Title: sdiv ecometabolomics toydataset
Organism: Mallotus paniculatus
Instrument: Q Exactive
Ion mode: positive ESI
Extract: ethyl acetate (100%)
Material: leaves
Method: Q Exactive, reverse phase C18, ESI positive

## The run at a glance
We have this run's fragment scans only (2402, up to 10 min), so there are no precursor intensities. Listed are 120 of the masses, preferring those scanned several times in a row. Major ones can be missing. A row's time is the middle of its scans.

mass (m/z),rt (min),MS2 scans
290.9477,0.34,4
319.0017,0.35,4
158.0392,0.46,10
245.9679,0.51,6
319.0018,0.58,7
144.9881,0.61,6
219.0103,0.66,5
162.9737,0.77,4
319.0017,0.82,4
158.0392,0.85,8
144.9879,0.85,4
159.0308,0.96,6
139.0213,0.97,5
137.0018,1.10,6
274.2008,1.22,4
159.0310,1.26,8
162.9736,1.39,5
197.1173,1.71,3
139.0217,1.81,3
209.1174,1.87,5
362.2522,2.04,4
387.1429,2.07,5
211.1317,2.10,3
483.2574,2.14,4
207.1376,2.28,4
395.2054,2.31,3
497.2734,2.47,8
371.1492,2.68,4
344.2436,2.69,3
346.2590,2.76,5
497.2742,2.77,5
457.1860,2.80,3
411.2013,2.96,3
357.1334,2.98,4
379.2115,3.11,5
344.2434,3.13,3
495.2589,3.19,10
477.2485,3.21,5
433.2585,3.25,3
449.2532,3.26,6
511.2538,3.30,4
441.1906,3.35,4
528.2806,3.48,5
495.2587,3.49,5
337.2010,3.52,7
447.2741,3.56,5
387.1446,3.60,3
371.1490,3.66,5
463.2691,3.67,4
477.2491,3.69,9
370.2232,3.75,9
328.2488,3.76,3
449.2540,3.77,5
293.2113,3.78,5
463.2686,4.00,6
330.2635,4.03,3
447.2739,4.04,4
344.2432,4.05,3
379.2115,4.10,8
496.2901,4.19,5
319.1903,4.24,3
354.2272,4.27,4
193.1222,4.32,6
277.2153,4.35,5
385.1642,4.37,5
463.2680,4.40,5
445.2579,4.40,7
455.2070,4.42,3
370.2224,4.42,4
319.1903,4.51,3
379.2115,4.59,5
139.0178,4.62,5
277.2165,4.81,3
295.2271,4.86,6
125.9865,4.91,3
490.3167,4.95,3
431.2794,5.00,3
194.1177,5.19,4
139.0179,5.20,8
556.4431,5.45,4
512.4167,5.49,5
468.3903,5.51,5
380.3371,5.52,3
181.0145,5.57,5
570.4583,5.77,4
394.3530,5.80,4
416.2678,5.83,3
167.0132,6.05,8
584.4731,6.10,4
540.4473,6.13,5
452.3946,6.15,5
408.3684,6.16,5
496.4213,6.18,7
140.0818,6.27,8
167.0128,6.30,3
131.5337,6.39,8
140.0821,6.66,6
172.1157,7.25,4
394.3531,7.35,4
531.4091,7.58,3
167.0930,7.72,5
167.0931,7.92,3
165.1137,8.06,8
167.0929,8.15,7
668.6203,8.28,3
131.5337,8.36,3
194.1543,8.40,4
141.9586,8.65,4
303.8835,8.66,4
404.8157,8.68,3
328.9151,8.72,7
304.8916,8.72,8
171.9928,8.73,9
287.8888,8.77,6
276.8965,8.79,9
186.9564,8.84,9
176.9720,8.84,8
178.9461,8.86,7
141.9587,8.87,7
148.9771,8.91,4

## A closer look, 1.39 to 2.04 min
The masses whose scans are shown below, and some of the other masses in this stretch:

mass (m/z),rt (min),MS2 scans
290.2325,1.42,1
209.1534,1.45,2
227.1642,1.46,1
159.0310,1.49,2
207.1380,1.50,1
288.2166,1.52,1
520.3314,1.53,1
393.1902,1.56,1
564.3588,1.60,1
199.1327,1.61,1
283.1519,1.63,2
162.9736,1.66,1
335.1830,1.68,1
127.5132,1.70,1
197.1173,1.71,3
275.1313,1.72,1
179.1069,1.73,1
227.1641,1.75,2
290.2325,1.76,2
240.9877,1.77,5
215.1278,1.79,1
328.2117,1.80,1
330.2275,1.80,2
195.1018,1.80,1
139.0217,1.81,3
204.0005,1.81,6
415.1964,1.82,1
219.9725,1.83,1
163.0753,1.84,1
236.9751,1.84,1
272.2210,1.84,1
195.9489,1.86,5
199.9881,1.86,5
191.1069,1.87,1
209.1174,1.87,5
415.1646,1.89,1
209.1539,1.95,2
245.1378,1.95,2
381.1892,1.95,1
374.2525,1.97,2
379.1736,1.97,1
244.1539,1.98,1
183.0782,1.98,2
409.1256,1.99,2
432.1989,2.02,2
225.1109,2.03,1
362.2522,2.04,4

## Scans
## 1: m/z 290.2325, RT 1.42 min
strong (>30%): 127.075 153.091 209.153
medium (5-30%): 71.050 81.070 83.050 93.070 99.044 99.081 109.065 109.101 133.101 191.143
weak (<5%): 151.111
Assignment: Best ion formula, uncertain: C15H32NO4+.
Peak formulas, by exact mass: 209.153 C13H21O2+; 191.143 C13H19O+; 153.091 C9H13O2+; 151.111 C10H15O+; 133.101 C10H13+; 127.075 C7H11O2+; 109.101 C8H13+; 109.065 C7H9O+; 99.081 C6H11O+; 99.044 C5H7O2+; 93.070 C7H9+; 83.050 C5H7O+; 81.070 C6H9+; 71.050 C4H7O+

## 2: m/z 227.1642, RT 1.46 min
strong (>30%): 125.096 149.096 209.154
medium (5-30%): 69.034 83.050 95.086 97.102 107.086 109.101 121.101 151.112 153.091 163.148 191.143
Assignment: C13H23O3+; most likely C13H22O3 as [M+H]+. No structure assigned.
Peak formulas, by exact mass: 209.154 C13H21O2+ loss of H2O; 191.143 C13H19O+ loss of 2 H2O; 163.148 C12H19+ loss of CH2O2 + H2O; 153.091 C9H13O2+ loss of C4H10O; 151.112 C10H15O+ loss of C3H8O2; 149.096 C10H13O+; 125.096 C8H13O+; 121.101 C9H13+; 109.101 C8H13+; 107.086 C8H11+; 97.102 C7H13+; 95.086 C7H11+; 83.050 C5H7O+; 69.034 C4H5O+

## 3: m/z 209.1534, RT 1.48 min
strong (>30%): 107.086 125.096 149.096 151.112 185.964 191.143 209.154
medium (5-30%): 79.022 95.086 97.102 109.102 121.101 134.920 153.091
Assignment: Appears at about the same time as scan 2, and together they fit one molecule, C13H22O3, as [M+H]+ there and [M+H-H2O]+ here. So this ion is probably C13H21O2+.
Peak formulas, by exact mass: 209.154 C13H21O2+ (precursor); 191.143 C13H19O+ loss of H2O; 153.091 C9H13O2+ loss of C4H8; 151.112 C10H15O+ loss of C3H6O; 149.096 C10H13O+ loss of C3H8O; 125.096 C8H13O+ loss of C5H8O; 121.101 C9H13+ loss of C4H8O2; 109.102 C8H13+; 107.086 C8H11+; 97.102 C7H13+; 95.086 C7H11+

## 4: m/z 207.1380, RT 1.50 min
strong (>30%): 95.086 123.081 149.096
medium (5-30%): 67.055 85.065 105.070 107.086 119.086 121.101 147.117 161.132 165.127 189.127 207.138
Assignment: The ion is C13H19O2+.
Peak formulas, by exact mass: 207.138 C13H19O2+ (precursor); 165.127 C11H17O+ loss of C2H2O; 161.132 C12H17+ loss of CH2O2; 149.096 C10H13O+ loss of C3H6O; 147.117 C11H15+ loss of C2H4O2; 123.081 C8H11O+ loss of C5H8O; 121.101 C9H13+ loss of C4H6O2; 119.086 C9H11+ loss of C4H8O2; 107.086 C8H11+; 105.070 C8H9+; 95.086 C7H11+; 85.065 C5H9O+; 67.055 C5H7+

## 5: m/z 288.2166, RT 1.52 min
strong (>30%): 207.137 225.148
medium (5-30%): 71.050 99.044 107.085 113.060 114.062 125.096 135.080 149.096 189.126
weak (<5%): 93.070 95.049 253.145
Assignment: C15H30NO4+; most likely C15H26O4 as [M+NH4]+. No structure assigned.
Peak formulas, by exact mass: 207.137 C13H19O2+; 149.096 C10H13O+; 125.096 C8H13O+; 113.060 C6H9O2+; 107.085 C8H11+; 99.044 C5H7O2+; 95.049 C6H7O+; 93.070 C7H9+; 71.050 C4H7O+

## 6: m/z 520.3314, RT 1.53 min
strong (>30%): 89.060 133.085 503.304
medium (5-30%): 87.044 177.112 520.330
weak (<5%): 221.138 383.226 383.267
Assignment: Best structure, with high confidence: undecaethylene glycol, OCCOCCOCCOCCOCCOCCOCCOCCOCCOCCOCCO (C22H46O12, [M+NH4]+). Likely class: Organooxygen compounds.
Peak formulas, by exact mass: 520.330 C22H50NO12+ (precursor); 177.112 C8H17O4+ (piece *CCOCCOCCOCCO); 133.085 C6H13O3+ (piece *CCOCCOCCO); 89.060 C4H9O2+ (piece *CCOCCO); 87.044 C4H7O2+
Candidates for C22H46O12 [M+NH4]+, with the chance of each: undecaethylene glycol, OCCOCCOCCOCCOCCOCCOCCOCCOCCOCCOCCO (0.94); something else (0.06)

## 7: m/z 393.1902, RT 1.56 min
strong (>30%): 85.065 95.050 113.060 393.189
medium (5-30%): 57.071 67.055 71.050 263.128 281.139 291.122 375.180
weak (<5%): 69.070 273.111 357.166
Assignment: C21H29O7+; most likely C21H28O7 as [M+H]+. No structure assigned.
Peak formulas, by exact mass: 393.189 C21H29O7+ (precursor); 375.180 C21H27O6+ loss of H2O; 291.122 C16H19O5+; 281.139 C15H21O5+; 273.111 C16H17O4+; 263.128 C15H19O4+; 113.060 C6H9O2+; 95.050 C6H7O+; 85.065 C5H9O+; 71.050 C4H7O+; 69.070 C5H9+; 67.055 C5H7+; 57.071 C4H9+

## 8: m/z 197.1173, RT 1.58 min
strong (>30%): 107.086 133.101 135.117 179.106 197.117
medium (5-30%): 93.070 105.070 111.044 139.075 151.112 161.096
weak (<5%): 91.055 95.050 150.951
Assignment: Putatively Loliolide (C11H16O3, [M+H]+): CC1(C)CC(O)CC2(C)OC(=O)C=C12. (Organoheterocyclic compounds / Benzofurans).
Peak formulas, by exact mass: 197.117 C11H17O3+ (precursor); 179.106 C11H15O2+ loss of H2O; 161.096 C11H13O+ loss of 2 H2O; 151.112 C10H15O+ loss of CH2O2; 135.117 C10H15+ loss of CH2O3; 133.101 C10H13+ loss of CH2O2 + H2O; 107.086 C8H11+ loss of C3H6O3; 105.070 C8H9+ loss of C3H8O3; 95.050 C6H7O+; 93.070 C7H9+; 91.055 C7H7+

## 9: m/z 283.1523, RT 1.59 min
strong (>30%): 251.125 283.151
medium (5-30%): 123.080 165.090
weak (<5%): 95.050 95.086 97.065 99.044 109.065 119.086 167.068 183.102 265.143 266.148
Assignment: The ion is C13H24NaO5+.
Peak formulas, by exact mass: 283.151 C13H24NaO5+ (precursor); 265.143 C13H22NaO4+ loss of H2O; 251.125 C12H20NaO4+ loss of CH4O; 165.090 C8H14NaO2+; 123.080 C8H11O+; 99.044 C5H7O2+

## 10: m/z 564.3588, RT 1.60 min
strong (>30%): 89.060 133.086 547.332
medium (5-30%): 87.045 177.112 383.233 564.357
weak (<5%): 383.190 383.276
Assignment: [M+NH4]+ of C24H50O13. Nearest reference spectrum dodecaethylene glycol, OCCOCCOCCOCCOCCOCCOCCOCCOCCOCCOCCOCCO; the fit is partial, so an isomer is as likely. Belongs to Organooxygen compounds.
Peak formulas, by exact mass: 564.357 C24H54NO13+ (precursor); 547.332 C24H51O13+ loss of NH3; 177.112 C8H17O4+; 133.086 C6H13O3+; 89.060 C4H9O2+; 87.045 C4H7O2+

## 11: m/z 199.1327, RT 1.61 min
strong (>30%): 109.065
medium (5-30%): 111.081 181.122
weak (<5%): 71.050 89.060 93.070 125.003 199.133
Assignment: The ion is C11H19O3+.
Peak formulas, by exact mass: 199.133 C11H19O3+ (precursor); 181.122 C11H17O2+ loss of H2O; 111.081 C7H11O+ loss of C4H8O2; 109.065 C7H9O+ loss of C4H10O2; 71.050 C4H7O+

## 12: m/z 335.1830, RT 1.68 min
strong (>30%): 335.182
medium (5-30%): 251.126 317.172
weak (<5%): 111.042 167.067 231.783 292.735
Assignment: Best ion formula, uncertain: C17H28NaO5+.
Peak formulas, by exact mass: 335.182 C17H28NaO5+ (precursor); 317.172 C17H26NaO4+ loss of H2O; 251.126 C12H20NaO4+ loss of C5H8O; 111.042 C4H8NaO2+

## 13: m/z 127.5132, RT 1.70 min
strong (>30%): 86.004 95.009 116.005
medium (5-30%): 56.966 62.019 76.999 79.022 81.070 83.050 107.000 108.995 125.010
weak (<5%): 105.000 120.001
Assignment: Unassigned.

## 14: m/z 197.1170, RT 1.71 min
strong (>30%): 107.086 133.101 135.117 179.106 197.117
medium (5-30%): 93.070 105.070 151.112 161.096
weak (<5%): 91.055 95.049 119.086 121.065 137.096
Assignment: [M+H]+, C11H16O3, O1C(=O)C=C2C(C)(C)CC(O)CC12C, Loliolide [level 2] Regioisomers cannot be ruled out by MS2. (Organoheterocyclic compounds > Benzofurans).
Peak formulas, by exact mass: 197.117 C11H17O3+ (precursor); 179.106 C11H15O2+ loss of H2O; 161.096 C11H13O+ loss of 2 H2O; 151.112 C10H15O+ loss of CH2O2; 137.096 C9H13O+ loss of C2H4O2; 135.117 C10H15+ loss of CH2O3; 133.101 C10H13+ loss of CH2O2 + H2O; 121.065 C8H9O+ loss of C3H8O2; 119.086 C9H11+ loss of C2H6O3; 107.086 C8H11+ loss of C3H6O3; 105.070 C8H9+ loss of C3H8O3; 95.049 C6H7O+; 93.070 C7H9+; 91.055 C7H7+

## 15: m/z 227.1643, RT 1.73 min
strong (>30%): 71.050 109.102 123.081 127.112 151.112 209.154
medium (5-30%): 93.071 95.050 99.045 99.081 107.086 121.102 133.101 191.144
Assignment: The ion is C13H23O3+.
Peak formulas, by exact mass: 209.154 C13H21O2+ loss of H2O; 191.144 C13H19O+ loss of 2 H2O; 151.112 C10H15O+ loss of C3H8O2; 133.101 C10H13+; 127.112 C8H15O+; 123.081 C8H11O+; 121.102 C9H13+; 109.102 C8H13+; 107.086 C8H11+; 99.081 C6H11O+; 99.045 C5H7O2+; 95.050 C6H7O+; 93.071 C7H9+; 71.050 C4H7O+

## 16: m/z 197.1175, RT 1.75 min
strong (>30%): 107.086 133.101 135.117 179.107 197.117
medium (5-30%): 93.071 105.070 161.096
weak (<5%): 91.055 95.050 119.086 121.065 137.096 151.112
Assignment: Neutral formula C11H16O3 ([M+H]+); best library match Loliolide, SMILES CC1(C)CC(O)CC2(C)OC(=O)C=C12. Isomers are not excluded. Belongs to Organoheterocyclic compounds > Benzofurans.
Peak formulas, by exact mass: 197.117 C11H17O3+ (precursor); 179.107 C11H15O2+ loss of H2O; 161.096 C11H13O+ loss of 2 H2O; 151.112 C10H15O+ loss of CH2O2; 137.096 C9H13O+ loss of C2H4O2; 135.117 C10H15+ loss of CH2O3; 133.101 C10H13+ loss of CH2O2 + H2O; 121.065 C8H9O+ loss of C3H8O2; 119.086 C9H11+ loss of C2H6O3; 107.086 C8H11+ loss of C3H6O3; 105.070 C8H9+ loss of C3H8O3; 95.050 C6H7O+; 93.071 C7H9+; 91.055 C7H7+

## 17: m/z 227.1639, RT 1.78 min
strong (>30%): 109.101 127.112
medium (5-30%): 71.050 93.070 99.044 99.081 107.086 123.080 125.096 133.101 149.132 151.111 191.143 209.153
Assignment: The ion is C13H23O3+.
Peak formulas, by exact mass: 209.153 C13H21O2+ loss of H2O; 191.143 C13H19O+ loss of 2 H2O; 151.111 C10H15O+ loss of C3H8O2; 149.132 C11H17+ loss of C2H6O3; 133.101 C10H13+; 127.112 C8H15O+; 125.096 C8H13O+; 123.080 C8H11O+; 109.101 C8H13+; 107.086 C8H11+; 99.081 C6H11O+; 99.044 C5H7O2+; 93.070 C7H9+; 71.050 C4H7O+

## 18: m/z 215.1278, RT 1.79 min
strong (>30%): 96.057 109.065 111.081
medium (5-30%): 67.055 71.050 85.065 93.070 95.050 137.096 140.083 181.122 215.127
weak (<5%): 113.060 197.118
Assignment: The ion is C11H19O4+.
Peak formulas, by exact mass: 215.127 C11H19O4+ (precursor); 197.118 C11H17O3+ loss of H2O; 137.096 C9H13O+ loss of C2H6O3; 113.060 C6H9O2+; 111.081 C7H11O+; 109.065 C7H9O+; 95.050 C6H7O+; 93.070 C7H9+; 85.065 C5H9O+; 71.050 C4H7O+; 67.055 C5H7+

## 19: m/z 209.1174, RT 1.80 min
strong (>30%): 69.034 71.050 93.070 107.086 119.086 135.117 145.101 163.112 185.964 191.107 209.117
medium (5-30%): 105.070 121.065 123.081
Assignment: The ion is C12H17O3+.
Peak formulas, by exact mass: 209.117 C12H17O3+ (precursor); 191.107 C12H15O2+ loss of H2O; 163.112 C11H15O+ loss of CH2O2; 145.101 C11H13+ loss of CH2O2 + H2O; 135.117 C10H15+ loss of C2H2O3; 123.081 C8H11O+ loss of C4H6O2; 121.065 C8H9O+ loss of C4H8O2; 119.086 C9H11+ loss of C3H6O3; 107.086 C8H11+; 105.070 C8H9+; 93.070 C7H9+; 71.050 C4H7O+; 69.034 C4H5O+

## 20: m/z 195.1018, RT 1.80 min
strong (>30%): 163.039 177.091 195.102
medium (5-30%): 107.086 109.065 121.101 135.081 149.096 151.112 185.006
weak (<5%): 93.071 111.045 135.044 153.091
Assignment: C11H15O3+; most likely C11H14O3 as [M+H]+. No structure assigned.
Peak formulas, by exact mass: 195.102 C11H15O3+ (precursor); 177.091 C11H13O2+ loss of H2O; 151.112 C10H15O+ loss of CO2; 149.096 C10H13O+ loss of CH2O2; 135.081 C9H11O+ loss of C2H4O2; 135.044 C8H7O2+ loss of C3H8O; 121.101 C9H13+ loss of C2H2O3; 109.065 C7H9O+ loss of C4H6O2; 107.086 C8H11+ loss of C3H4O3; 93.071 C7H9+

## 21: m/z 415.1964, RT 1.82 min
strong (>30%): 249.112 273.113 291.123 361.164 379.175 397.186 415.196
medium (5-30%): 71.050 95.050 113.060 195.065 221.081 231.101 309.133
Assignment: The ion is C20H31O9+.
Peak formulas, by exact mass: 415.196 C20H31O9+ (precursor); 397.186 C20H29O8+ loss of H2O; 379.175 C20H27O7+ loss of 2 H2O; 361.164 C20H25O6+ loss of 3 H2O; 309.133 C16H21O6+; 249.112 C14H17O4+; 221.081 C12H13O4+; 195.065 C10H11O4+; 113.060 C6H9O2+; 95.050 C6H7O+; 71.050 C4H7O+

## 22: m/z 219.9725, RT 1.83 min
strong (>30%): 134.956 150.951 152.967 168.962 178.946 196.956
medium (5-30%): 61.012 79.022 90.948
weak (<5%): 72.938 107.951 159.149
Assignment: Reads as inorganic or metal-containing ion.

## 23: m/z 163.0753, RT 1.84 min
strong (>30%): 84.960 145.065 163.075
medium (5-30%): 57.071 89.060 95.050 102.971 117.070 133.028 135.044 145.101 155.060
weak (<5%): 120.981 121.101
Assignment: C10H11O2+; most likely C10H10O2 as [M+H]+. No structure assigned.
Peak formulas, by exact mass: 163.075 C10H11O2+ (precursor); 145.065 C10H9O+ loss of H2O; 135.044 C8H7O2+ loss of C2H4; 133.028 C8H5O2+ loss of C2H6; 117.070 C9H9+ loss of CH2O2; 95.050 C6H7O+ loss of C4H4O

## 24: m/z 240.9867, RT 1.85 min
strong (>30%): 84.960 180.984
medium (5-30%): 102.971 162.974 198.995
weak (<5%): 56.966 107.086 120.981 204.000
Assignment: Reads as inorganic or metal-containing ion.

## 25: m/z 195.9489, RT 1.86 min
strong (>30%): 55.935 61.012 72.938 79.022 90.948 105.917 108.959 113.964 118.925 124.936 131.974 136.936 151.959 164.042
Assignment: Reads as inorganic or metal-containing ion.

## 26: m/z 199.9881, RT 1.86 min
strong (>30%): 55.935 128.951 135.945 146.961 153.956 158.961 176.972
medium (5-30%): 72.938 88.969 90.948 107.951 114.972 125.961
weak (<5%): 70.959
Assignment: Reads as inorganic or metal-containing ion.

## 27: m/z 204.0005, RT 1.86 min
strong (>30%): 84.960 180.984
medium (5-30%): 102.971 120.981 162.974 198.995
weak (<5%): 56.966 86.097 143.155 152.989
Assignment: Reads as inorganic or metal-containing ion.

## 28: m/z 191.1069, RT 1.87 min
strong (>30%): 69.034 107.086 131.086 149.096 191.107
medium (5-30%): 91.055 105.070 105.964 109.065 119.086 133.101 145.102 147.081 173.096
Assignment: The ion is C12H15O2+.
Peak formulas, by exact mass: 191.107 C12H15O2+ (precursor); 173.096 C12H13O+ loss of H2O; 149.096 C10H13O+ loss of C2H2O; 147.081 C10H11O+ loss of C2H4O; 145.102 C11H13+ loss of CH2O2; 133.101 C10H13+ loss of C2H2O2; 131.086 C10H11+ loss of C2H4O2; 119.086 C9H11+ loss of C3H4O2; 109.065 C7H9O+ loss of C5H6O; 107.086 C8H11+ loss of C4H4O2; 105.070 C8H9+ loss of C4H6O2; 91.055 C7H7+; 69.034 C4H5O+

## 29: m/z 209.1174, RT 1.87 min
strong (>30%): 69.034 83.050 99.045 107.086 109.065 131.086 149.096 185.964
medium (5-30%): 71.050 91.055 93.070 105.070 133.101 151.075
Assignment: The ion is C12H17O3+.
Peak formulas, by exact mass: 151.075 C9H11O2+ loss of C3H6O; 149.096 C10H13O+ loss of C2H4O2; 133.101 C10H13+ loss of C2H4O3; 131.086 C10H11+ loss of C2H6O3; 109.065 C7H9O+; 107.086 C8H11+; 105.070 C8H9+; 99.045 C5H7O2+; 93.070 C7H9+; 91.055 C7H7+; 83.050 C5H7O+; 71.050 C4H7O+; 69.034 C4H5O+

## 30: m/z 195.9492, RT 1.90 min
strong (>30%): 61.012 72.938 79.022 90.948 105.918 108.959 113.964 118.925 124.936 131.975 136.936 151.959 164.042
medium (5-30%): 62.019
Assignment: Reads as inorganic or metal-containing ion.

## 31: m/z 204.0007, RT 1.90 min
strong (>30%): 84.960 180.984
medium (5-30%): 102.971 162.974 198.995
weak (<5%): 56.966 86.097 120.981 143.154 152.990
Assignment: Reads as inorganic or metal-containing ion.

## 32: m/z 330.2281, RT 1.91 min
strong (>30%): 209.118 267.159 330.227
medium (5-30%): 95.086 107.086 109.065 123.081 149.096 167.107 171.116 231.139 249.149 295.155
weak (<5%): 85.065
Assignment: [M+NH4]+ of C17H28O5, probably Arteether, CCOC1OC2OC3(C)CCC4C(C)CCC(C1C)C24OO3. Likely class: Prenol lipids.
Peak formulas, by exact mass: 330.227 C17H32NO5+ (precursor); 267.159 C15H23O4+ (piece *C1OC2OC3(C)CCC4C(C)CCC(C1C)C24OO3); 249.149 C15H21O3+; 231.139 C15H19O2+; 167.107 C10H15O2+; 149.096 C10H13O+; 123.081 C8H11O+; 109.065 C7H9O+; 107.086 C8H11+; 95.086 C7H11+; 85.065 C5H9O+
Candidates for C17H28O5 [M+NH4]+, with the chance of each: Arteether, CCOC1OC2OC3(C)CCC4C(C)CCC(C1C)C24OO3 (0.84); something else (0.16)

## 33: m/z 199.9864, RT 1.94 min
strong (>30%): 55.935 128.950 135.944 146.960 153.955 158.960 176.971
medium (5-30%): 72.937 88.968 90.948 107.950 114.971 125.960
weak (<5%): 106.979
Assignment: Reads as inorganic or metal-containing ion.

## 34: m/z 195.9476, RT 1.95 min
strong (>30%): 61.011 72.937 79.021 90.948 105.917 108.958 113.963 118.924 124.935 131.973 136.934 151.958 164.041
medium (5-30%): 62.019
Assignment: Reads as inorganic or metal-containing ion.

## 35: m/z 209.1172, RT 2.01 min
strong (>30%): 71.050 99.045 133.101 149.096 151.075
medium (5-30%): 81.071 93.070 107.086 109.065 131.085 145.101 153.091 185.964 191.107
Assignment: The ion is C12H17O3+.
Peak formulas, by exact mass: 191.107 C12H15O2+ loss of H2O; 153.091 C9H13O2+ loss of C3H4O; 151.075 C9H11O2+ loss of C3H6O; 149.096 C10H13O+ loss of C2H4O2; 145.101 C11H13+ loss of CH2O2 + H2O; 133.101 C10H13+ loss of C2H4O3; 131.085 C10H11+ loss of C2H6O3; 109.065 C7H9O+; 107.086 C8H11+; 99.045 C5H7O2+; 93.070 C7H9+; 81.071 C6H9+; 71.050 C4H7O+

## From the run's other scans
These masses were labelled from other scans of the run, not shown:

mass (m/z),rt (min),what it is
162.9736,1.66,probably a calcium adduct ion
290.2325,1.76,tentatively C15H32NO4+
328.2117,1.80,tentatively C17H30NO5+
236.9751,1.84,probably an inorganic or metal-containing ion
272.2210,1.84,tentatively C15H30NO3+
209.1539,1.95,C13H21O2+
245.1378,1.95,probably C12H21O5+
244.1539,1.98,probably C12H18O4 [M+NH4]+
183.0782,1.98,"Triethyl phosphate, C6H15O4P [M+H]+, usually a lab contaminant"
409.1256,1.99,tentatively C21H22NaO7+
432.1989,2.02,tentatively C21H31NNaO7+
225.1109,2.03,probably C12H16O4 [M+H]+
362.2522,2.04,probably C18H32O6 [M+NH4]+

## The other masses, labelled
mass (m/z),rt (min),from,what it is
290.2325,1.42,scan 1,tentatively C15H32NO4+
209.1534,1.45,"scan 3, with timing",probably [M+H-H2O]+ of the molecule that gives 227.1642 (C13H22O3)
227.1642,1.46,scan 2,probably C13H22O3 [M+H]+
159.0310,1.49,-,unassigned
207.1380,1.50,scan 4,C13H19O2+
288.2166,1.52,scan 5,probably C15H26O4 [M+NH4]+
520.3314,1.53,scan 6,"undecaethylene glycol, C22H46O12 [M+NH4]+, usually a lab contaminant"
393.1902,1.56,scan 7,probably C21H28O7 [M+H]+
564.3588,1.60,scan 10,"tentatively dodecaethylene glycol or an isomer, C24H50O13 [M+NH4]+, usually a lab contaminant"
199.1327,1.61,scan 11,C11H19O3+
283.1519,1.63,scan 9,C13H24NaO5+
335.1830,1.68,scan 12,tentatively C17H28NaO5+
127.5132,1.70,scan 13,unassigned
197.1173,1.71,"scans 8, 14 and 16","putatively Loliolide, C11H16O3 [M+H]+"
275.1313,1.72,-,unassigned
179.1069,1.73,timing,probably [M+H-H2O]+ of the molecule that gives 197.1173 (putatively Loliolide)
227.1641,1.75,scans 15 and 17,C13H23O3+
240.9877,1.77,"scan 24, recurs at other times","probably an inorganic or metal-containing ion (perhaps background, or a peak's tail)"
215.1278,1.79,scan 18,C11H19O4+
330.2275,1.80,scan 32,"likely Arteether, C17H28O5 [M+NH4]+"
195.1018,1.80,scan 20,probably C11H14O3 [M+H]+
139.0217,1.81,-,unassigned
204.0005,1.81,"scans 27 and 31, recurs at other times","probably an inorganic or metal-containing ion (perhaps background, or a peak's tail)"
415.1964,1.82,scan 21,C20H31O9+
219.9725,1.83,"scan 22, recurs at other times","probably an inorganic or metal-containing ion (perhaps background, or a peak's tail)"
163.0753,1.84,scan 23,probably C10H10O2 [M+H]+
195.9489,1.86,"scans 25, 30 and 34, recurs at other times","probably an inorganic or metal-containing ion (perhaps background, or a peak's tail)"
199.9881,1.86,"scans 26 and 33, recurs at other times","probably an inorganic or metal-containing ion (perhaps background, or a peak's tail)"
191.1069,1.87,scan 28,C12H15O2+
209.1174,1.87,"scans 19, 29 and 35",C12H17O3+
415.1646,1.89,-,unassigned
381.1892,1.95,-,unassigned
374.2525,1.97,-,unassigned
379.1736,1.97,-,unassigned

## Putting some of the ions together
- At 1.46 min, 2 masses probably come from one molecule, C13H22O3: 227.1642 [M+H]+ and 209.1534 [M+H-H2O]+.
- At 1.71 min, 2 masses probably come from one molecule, putatively Loliolide (C11H16O3): 197.1173 [M+H]+ and 179.1069 [M+H-H2O]+.